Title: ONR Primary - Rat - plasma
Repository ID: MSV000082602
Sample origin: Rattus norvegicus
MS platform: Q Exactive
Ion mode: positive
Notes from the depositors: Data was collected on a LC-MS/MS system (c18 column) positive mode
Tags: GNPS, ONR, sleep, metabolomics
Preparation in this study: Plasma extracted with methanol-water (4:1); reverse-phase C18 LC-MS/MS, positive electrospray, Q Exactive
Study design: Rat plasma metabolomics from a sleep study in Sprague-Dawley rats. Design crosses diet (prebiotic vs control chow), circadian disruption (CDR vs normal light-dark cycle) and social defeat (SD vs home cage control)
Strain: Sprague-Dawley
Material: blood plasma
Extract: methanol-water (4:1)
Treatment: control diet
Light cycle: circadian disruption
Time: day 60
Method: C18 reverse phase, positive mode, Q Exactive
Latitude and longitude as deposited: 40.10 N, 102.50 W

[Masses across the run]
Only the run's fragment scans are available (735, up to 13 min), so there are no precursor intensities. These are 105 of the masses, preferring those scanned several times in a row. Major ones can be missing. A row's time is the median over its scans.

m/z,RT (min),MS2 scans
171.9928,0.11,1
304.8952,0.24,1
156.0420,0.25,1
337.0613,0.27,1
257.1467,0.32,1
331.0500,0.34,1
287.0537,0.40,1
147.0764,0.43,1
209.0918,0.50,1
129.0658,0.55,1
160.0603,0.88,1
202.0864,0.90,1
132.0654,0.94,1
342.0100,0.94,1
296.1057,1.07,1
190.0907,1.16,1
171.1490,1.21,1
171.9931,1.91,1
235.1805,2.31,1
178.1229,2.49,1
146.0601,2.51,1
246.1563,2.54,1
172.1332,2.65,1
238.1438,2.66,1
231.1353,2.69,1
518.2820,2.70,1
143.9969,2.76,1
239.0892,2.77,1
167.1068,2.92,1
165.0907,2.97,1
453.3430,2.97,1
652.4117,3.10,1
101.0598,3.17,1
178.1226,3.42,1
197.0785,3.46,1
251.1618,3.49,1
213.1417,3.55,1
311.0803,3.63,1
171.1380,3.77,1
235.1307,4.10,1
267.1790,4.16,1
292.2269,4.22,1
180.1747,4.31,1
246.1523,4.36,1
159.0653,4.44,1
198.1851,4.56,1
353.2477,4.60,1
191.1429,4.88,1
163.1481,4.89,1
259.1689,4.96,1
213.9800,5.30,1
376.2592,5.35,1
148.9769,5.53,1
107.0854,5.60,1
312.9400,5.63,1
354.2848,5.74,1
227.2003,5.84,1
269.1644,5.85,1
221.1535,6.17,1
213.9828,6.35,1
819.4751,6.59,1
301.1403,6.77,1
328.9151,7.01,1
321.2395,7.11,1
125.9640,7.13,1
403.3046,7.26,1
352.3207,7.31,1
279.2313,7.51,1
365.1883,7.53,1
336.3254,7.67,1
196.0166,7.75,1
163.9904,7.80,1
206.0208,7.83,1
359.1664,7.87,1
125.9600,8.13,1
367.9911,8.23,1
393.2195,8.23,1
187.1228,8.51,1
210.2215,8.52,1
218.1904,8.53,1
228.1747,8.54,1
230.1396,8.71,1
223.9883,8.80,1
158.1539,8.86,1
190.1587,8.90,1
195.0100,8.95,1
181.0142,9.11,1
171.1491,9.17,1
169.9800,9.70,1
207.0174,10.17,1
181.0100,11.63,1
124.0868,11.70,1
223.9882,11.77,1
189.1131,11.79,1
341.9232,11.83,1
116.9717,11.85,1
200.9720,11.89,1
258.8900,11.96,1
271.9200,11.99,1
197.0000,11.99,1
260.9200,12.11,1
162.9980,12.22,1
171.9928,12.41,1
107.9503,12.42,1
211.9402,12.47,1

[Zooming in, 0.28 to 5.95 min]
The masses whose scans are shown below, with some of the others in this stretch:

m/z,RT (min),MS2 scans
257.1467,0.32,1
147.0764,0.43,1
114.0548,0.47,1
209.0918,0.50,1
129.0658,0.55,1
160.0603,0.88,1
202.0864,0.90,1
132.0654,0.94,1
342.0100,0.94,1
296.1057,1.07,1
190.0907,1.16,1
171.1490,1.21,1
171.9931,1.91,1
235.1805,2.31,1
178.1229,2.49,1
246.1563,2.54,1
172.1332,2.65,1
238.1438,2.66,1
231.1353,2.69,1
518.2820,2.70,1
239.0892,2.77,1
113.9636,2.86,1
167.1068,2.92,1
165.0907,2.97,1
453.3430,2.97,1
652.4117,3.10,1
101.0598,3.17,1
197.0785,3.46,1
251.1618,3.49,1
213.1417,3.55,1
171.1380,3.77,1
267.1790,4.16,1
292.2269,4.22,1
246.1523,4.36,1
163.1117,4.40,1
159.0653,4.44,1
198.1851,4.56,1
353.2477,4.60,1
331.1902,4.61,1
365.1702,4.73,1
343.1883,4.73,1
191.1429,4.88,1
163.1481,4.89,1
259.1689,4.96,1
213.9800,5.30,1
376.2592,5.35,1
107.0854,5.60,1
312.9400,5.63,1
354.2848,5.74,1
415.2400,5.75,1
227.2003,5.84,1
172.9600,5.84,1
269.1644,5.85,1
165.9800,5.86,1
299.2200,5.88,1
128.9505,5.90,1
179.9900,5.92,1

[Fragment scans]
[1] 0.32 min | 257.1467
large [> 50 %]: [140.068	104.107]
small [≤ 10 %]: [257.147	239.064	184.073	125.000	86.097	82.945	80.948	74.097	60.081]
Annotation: Composition C10H22N2NaO4+; not identified further.
Fragment ions:
  74.097: C4H12N+
  86.097: C5H12N+
  104.107: C5H14NO+
  140.068: C5H11NNaO2+
  257.147: C10H22N2NaO4+ precursor

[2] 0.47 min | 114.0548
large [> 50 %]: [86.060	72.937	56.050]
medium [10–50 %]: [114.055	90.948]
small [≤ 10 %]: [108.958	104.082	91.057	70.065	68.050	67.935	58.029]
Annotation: Composition C5H8NO2+; not identified further.
Fragment ions:
  56.050: C3H6N+
  58.029: C2H4NO+
  68.050: C4H6N+
  70.065: C4H8N+
  86.060: C4H8NO+
  114.055: C5H8NO2+ precursor

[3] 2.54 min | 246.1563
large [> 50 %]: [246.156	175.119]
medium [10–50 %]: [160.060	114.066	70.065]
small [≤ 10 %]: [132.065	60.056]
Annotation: Ion C9H20N5O3+, likely [M+H]+ of C9H19N5O3; structure open.
Possible structures for C9H19N5O3 [M+H]+ (probability):
  alanylarginine, CC(N)C(=O)NC(CCCN=C(N)N)C(=O)O: 0.19
  Arginylalanine, CC(NC(=O)C(N)CCCNC(=N)N)C(=O)O: 0.06
  other: 0.75
Fragment ions:
  70.065: C4H8N+
  114.066: C4H8N3O+
  132.065: C5H10NO3+
  175.119: C6H15N4O2+
  246.156: C9H20N5O3+ precursor

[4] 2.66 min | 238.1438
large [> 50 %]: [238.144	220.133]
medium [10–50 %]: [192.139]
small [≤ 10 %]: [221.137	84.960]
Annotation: Ion C13H20NO3+, likely [M+H]+ of C13H19NO3; structure open.
Fragment ions:
  192.139: C12H18NO+
  220.133: C13H18NO2+
  238.144: C13H20NO3+ precursor

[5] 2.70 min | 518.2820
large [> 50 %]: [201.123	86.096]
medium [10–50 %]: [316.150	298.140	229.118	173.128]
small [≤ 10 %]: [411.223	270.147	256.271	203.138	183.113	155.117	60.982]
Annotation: Ion C22H40N5O9+, likely [M+H]+ of C22H39N5O9; structure open.
Fragment ions:
  86.096: C5H12N+
  173.128: C8H17N2O2+
  183.113: C9H15N2O2+
  201.123: C9H17N2O3+
  203.138: C9H19N2O3+
  229.118: C10H17N2O4+
  298.140: C13H20N3O5+
  316.150: C13H22N3O6+
  411.223: C19H31N4O6+

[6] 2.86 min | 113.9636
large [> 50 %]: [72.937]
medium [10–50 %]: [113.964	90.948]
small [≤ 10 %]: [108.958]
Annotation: Likely iron adduct ion: FeC2H4NO+.

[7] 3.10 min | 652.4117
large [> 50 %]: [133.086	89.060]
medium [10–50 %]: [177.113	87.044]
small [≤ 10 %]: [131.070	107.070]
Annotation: C28H58O15, [M+NH4]+: HO-PEG14-OH or an isomer (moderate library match). O(CCOCCOCCO)CCOCCOCCOCCOCCOCCOCCOCCOCCOCCOCCO.
Fragment ions:
  87.044: C4H7O2+
  89.060: C4H9O2+
  131.070: C6H11O3+
  133.086: C6H13O3+

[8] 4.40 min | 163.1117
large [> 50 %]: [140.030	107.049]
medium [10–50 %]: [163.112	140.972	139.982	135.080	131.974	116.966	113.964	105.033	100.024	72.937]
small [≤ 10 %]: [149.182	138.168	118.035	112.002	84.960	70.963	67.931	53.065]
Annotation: Tentative composition C11H15O+. The call may need more than this one scan. Much of the strong signal is not assigned to this ion.

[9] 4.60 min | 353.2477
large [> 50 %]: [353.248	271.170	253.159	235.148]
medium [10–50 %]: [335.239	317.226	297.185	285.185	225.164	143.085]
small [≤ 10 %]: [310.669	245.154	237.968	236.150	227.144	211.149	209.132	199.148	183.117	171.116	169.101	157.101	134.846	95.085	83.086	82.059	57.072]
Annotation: Composition C24H33O2+; not identified further.
Fragment ions:
  83.086: C6H11+
  95.085: C7H11+
  143.085: C11H11+
  157.101: C12H13+
  169.101: C13H13+
  171.116: C13H15+
  183.117: C14H15+
  199.148: C15H19+
  209.132: C16H17+
  211.149: C16H19+
  225.164: C17H21+
  227.144: C16H19O+
  235.148: C18H19+
  245.154: C16H21O2+
  253.159: C18H21O+
  271.170: C18H23O2+
  285.185: C19H25O2+
  297.185: C20H25O2+
  317.226: C24H29+
  353.248: C24H33O2+ precursor

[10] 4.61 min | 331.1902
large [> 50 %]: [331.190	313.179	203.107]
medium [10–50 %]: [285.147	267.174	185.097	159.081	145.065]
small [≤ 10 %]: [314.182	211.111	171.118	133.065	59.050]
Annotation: Composition C20H27O4+; not identified further. Class: Prenol lipids.
Fragment ions:
  59.050: C3H7O+
  133.065: C9H9O+
  145.065: C10H9O+
  159.081: C11H11O+
  171.118: C13H15+
  185.097: C13H13O+
  203.107: C13H15O2+
  211.111: C15H15O+
  267.174: C19H23O+
  285.147: C18H21O3+
  313.179: C20H25O3+
  331.190: C20H27O4+ precursor

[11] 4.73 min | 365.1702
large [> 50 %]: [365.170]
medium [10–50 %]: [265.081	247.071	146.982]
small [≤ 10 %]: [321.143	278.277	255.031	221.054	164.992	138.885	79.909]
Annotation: Likely bis(2-butoxyethyl) 2-hydroxyethyl phosphate, CCCCOCCOP(=O)(OCCO)OCCOCCCC (C14H31O7P, [M+Na]+). Class: Organic phosphoric acids and derivatives.
Possible structures for C14H31O7P [M+Na]+ (probability):
  bis(2-butoxyethyl) 2-hydroxyethyl phosphate, CCCCOCCOP(=O)(OCCO)OCCOCCCC: 0.74
  other: 0.26
Fragment ions:
  146.982: C2H5NaO4P+
  164.992: C2H7NaO5P+
  221.054: C6H15NaO5P+
  247.071: C8H17NaO5P+
  265.081: C8H19NaO6P+
  321.143: C12H27NaO6P+
  365.170: C14H31NaO7P+ precursor

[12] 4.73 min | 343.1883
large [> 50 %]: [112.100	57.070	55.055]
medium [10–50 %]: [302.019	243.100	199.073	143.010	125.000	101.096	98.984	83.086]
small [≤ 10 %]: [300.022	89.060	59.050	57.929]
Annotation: Elutes with scan 11, and together they fit one molecule, C14H31O7P, as [M+Na]+ there and [M+H]+ here. That would make the ion C14H32O7P+.
Fragment ions:
  55.055: C4H7+
  57.070: C4H9+
  59.050: C3H7O+
  83.086: C6H11+
  89.060: C4H9O2+
  98.984: H4O4P+
  101.096: C6H13O+
  125.000: C2H6O4P+
  143.010: C2H8O5P+
  199.073: C6H16O5P+
  243.100: C8H20O6P+

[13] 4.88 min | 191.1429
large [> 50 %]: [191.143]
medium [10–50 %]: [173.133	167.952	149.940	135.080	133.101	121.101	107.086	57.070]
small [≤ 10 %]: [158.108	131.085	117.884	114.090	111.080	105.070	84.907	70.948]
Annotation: Composition C13H19O+; not identified further.
Fragment ions:
  57.070: C4H9+
  105.070: C8H9+
  107.086: C8H11+
  111.080: C7H11O+
  121.101: C9H13+
  131.085: C10H11+
  133.101: C10H13+
  135.080: C9H11O+
  158.108: C12H14+•
  173.133: C13H17+
  191.143: C13H19O+ precursor

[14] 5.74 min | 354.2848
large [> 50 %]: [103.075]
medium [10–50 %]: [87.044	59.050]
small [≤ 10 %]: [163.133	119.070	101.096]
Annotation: Ion C17H40NO6+, likely [M+NH4]+ of C17H36O6; structure open.
Possible structures for C17H36O6 [M+NH4]+ (probability):
  CCCCOCCOCCOCOCCOCCOCCCC: 0.42
  other: 0.58
Fragment ions:
  59.050: C3H7O+
  87.044: C4H7O2+
  103.075: C5H11O2+

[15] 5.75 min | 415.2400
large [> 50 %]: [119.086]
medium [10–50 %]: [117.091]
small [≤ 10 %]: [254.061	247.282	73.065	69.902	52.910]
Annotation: Formula: undetermined. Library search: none.

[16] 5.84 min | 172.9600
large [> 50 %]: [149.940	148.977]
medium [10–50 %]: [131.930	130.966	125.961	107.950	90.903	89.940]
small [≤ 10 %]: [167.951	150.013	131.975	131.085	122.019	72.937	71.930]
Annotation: Likely inorganic or metal-containing ion.

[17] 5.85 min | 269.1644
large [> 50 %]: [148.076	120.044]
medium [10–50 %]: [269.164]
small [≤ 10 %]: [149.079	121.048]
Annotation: 1,3-diethyldiphenylurea, CCN(C(=O)N(CC)c1ccccc1)c1ccccc1; C17H20N2O, [M+H]+. No standard was run.
Possible structures for C17H20N2O [M+H]+ (probability):
  1,3-diethyldiphenylurea, CCN(C(=O)N(CC)c1ccccc1)c1ccccc1: 0.94
  other: 0.06
Fragment ions:
  120.044: C7H6NO+
  148.076: C9H10NO+
  269.164: C17H21N2O+ precursor

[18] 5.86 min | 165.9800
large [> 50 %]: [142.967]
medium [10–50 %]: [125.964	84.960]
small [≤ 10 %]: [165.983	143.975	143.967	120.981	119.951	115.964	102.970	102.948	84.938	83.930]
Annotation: Likely inorganic or metal-containing ion.

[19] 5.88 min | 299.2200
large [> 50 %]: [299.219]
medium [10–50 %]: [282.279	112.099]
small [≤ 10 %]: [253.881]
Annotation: Tentative composition C15H32NaO4+. Another ion of the same compound would help confirm this.

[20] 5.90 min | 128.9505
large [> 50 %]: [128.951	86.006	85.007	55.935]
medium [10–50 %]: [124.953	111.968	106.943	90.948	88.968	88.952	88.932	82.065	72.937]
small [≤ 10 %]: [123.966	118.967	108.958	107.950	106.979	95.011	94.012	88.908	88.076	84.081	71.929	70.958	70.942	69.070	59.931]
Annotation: Likely inorganic or metal-containing ion.

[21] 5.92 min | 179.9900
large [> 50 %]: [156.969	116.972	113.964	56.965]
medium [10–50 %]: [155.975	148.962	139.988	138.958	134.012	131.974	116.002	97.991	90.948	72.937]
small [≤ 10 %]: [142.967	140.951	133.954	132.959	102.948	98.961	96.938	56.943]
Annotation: Likely inorganic or metal-containing ion.

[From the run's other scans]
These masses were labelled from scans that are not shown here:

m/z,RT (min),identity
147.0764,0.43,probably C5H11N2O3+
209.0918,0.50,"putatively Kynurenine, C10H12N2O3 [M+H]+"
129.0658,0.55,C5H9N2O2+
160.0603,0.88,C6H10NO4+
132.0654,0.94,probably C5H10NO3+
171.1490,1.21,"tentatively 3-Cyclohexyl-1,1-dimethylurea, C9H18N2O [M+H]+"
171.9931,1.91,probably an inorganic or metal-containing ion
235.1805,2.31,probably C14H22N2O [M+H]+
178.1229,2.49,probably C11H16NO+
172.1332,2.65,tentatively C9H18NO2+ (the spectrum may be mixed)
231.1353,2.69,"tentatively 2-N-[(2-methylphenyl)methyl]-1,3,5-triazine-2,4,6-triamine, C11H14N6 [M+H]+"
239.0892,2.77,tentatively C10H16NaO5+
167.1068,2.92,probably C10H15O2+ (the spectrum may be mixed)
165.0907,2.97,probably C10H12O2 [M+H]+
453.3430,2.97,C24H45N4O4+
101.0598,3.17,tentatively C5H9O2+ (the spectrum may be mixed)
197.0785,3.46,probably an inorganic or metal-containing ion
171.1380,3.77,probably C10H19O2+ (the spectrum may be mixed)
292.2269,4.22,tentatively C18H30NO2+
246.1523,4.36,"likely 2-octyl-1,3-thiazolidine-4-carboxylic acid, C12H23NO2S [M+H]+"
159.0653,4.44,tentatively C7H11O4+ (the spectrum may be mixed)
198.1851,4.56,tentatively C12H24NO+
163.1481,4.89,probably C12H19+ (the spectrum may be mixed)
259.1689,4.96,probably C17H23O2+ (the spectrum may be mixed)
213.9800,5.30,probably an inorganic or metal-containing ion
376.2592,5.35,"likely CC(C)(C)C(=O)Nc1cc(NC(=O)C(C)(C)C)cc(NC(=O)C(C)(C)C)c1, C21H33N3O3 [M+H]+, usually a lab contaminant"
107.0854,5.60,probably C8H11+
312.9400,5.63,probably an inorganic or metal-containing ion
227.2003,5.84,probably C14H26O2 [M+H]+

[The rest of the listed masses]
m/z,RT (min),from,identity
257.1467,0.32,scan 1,C10H22N2NaO4+
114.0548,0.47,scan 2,C5H8NO2+
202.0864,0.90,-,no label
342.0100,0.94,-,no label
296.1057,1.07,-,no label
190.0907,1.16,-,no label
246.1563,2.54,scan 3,probably C9H19N5O3 [M+H]+
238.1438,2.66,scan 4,probably C13H19NO3 [M+H]+
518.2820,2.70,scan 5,probably C22H39N5O9 [M+H]+
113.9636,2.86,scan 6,probably an iron adduct ion
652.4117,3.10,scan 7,"tentatively HO-PEG14-OH or an isomer, C28H58O15 [M+NH4]+, usually a lab contaminant"
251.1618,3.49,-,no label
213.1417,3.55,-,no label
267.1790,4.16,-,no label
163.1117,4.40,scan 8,tentatively C11H15O+ (the spectrum may be mixed)
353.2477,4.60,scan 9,C24H33O2+
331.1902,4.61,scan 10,C20H27O4+
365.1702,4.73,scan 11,"likely bis(2-butoxyethyl) 2-hydroxyethyl phosphate, C14H31O7P [M+Na]+, usually a lab contaminant"
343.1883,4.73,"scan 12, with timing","probably [M+H]+ of the molecule that gives 365.1702 (likely bis(2-butoxyethyl) 2-hydroxyethyl phosphate), usually a lab contaminant"
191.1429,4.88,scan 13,C13H19O+
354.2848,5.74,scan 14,probably C17H36O6 [M+NH4]+
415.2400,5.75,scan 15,no label
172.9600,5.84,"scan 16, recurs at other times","probably an inorganic or metal-containing ion (perhaps background, or a peak's tail)"
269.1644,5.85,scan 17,"1,3-diethyldiphenylurea, C17H20N2O [M+H]+, usually a lab contaminant"
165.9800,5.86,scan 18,probably an inorganic or metal-containing ion
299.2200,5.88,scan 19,tentatively C15H32NaO4+
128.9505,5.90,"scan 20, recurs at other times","probably an inorganic or metal-containing ion (perhaps background, or a peak's tail)"
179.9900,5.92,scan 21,probably an inorganic or metal-containing ion

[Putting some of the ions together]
- At 4.73 min, 2 masses probably come from one molecule, likely bis(2-butoxyethyl) 2-hydroxyethyl phosphate (C14H31O7P), usually a lab contaminant: 365.1702 [M+Na]+ and 343.1883 [M+H]+.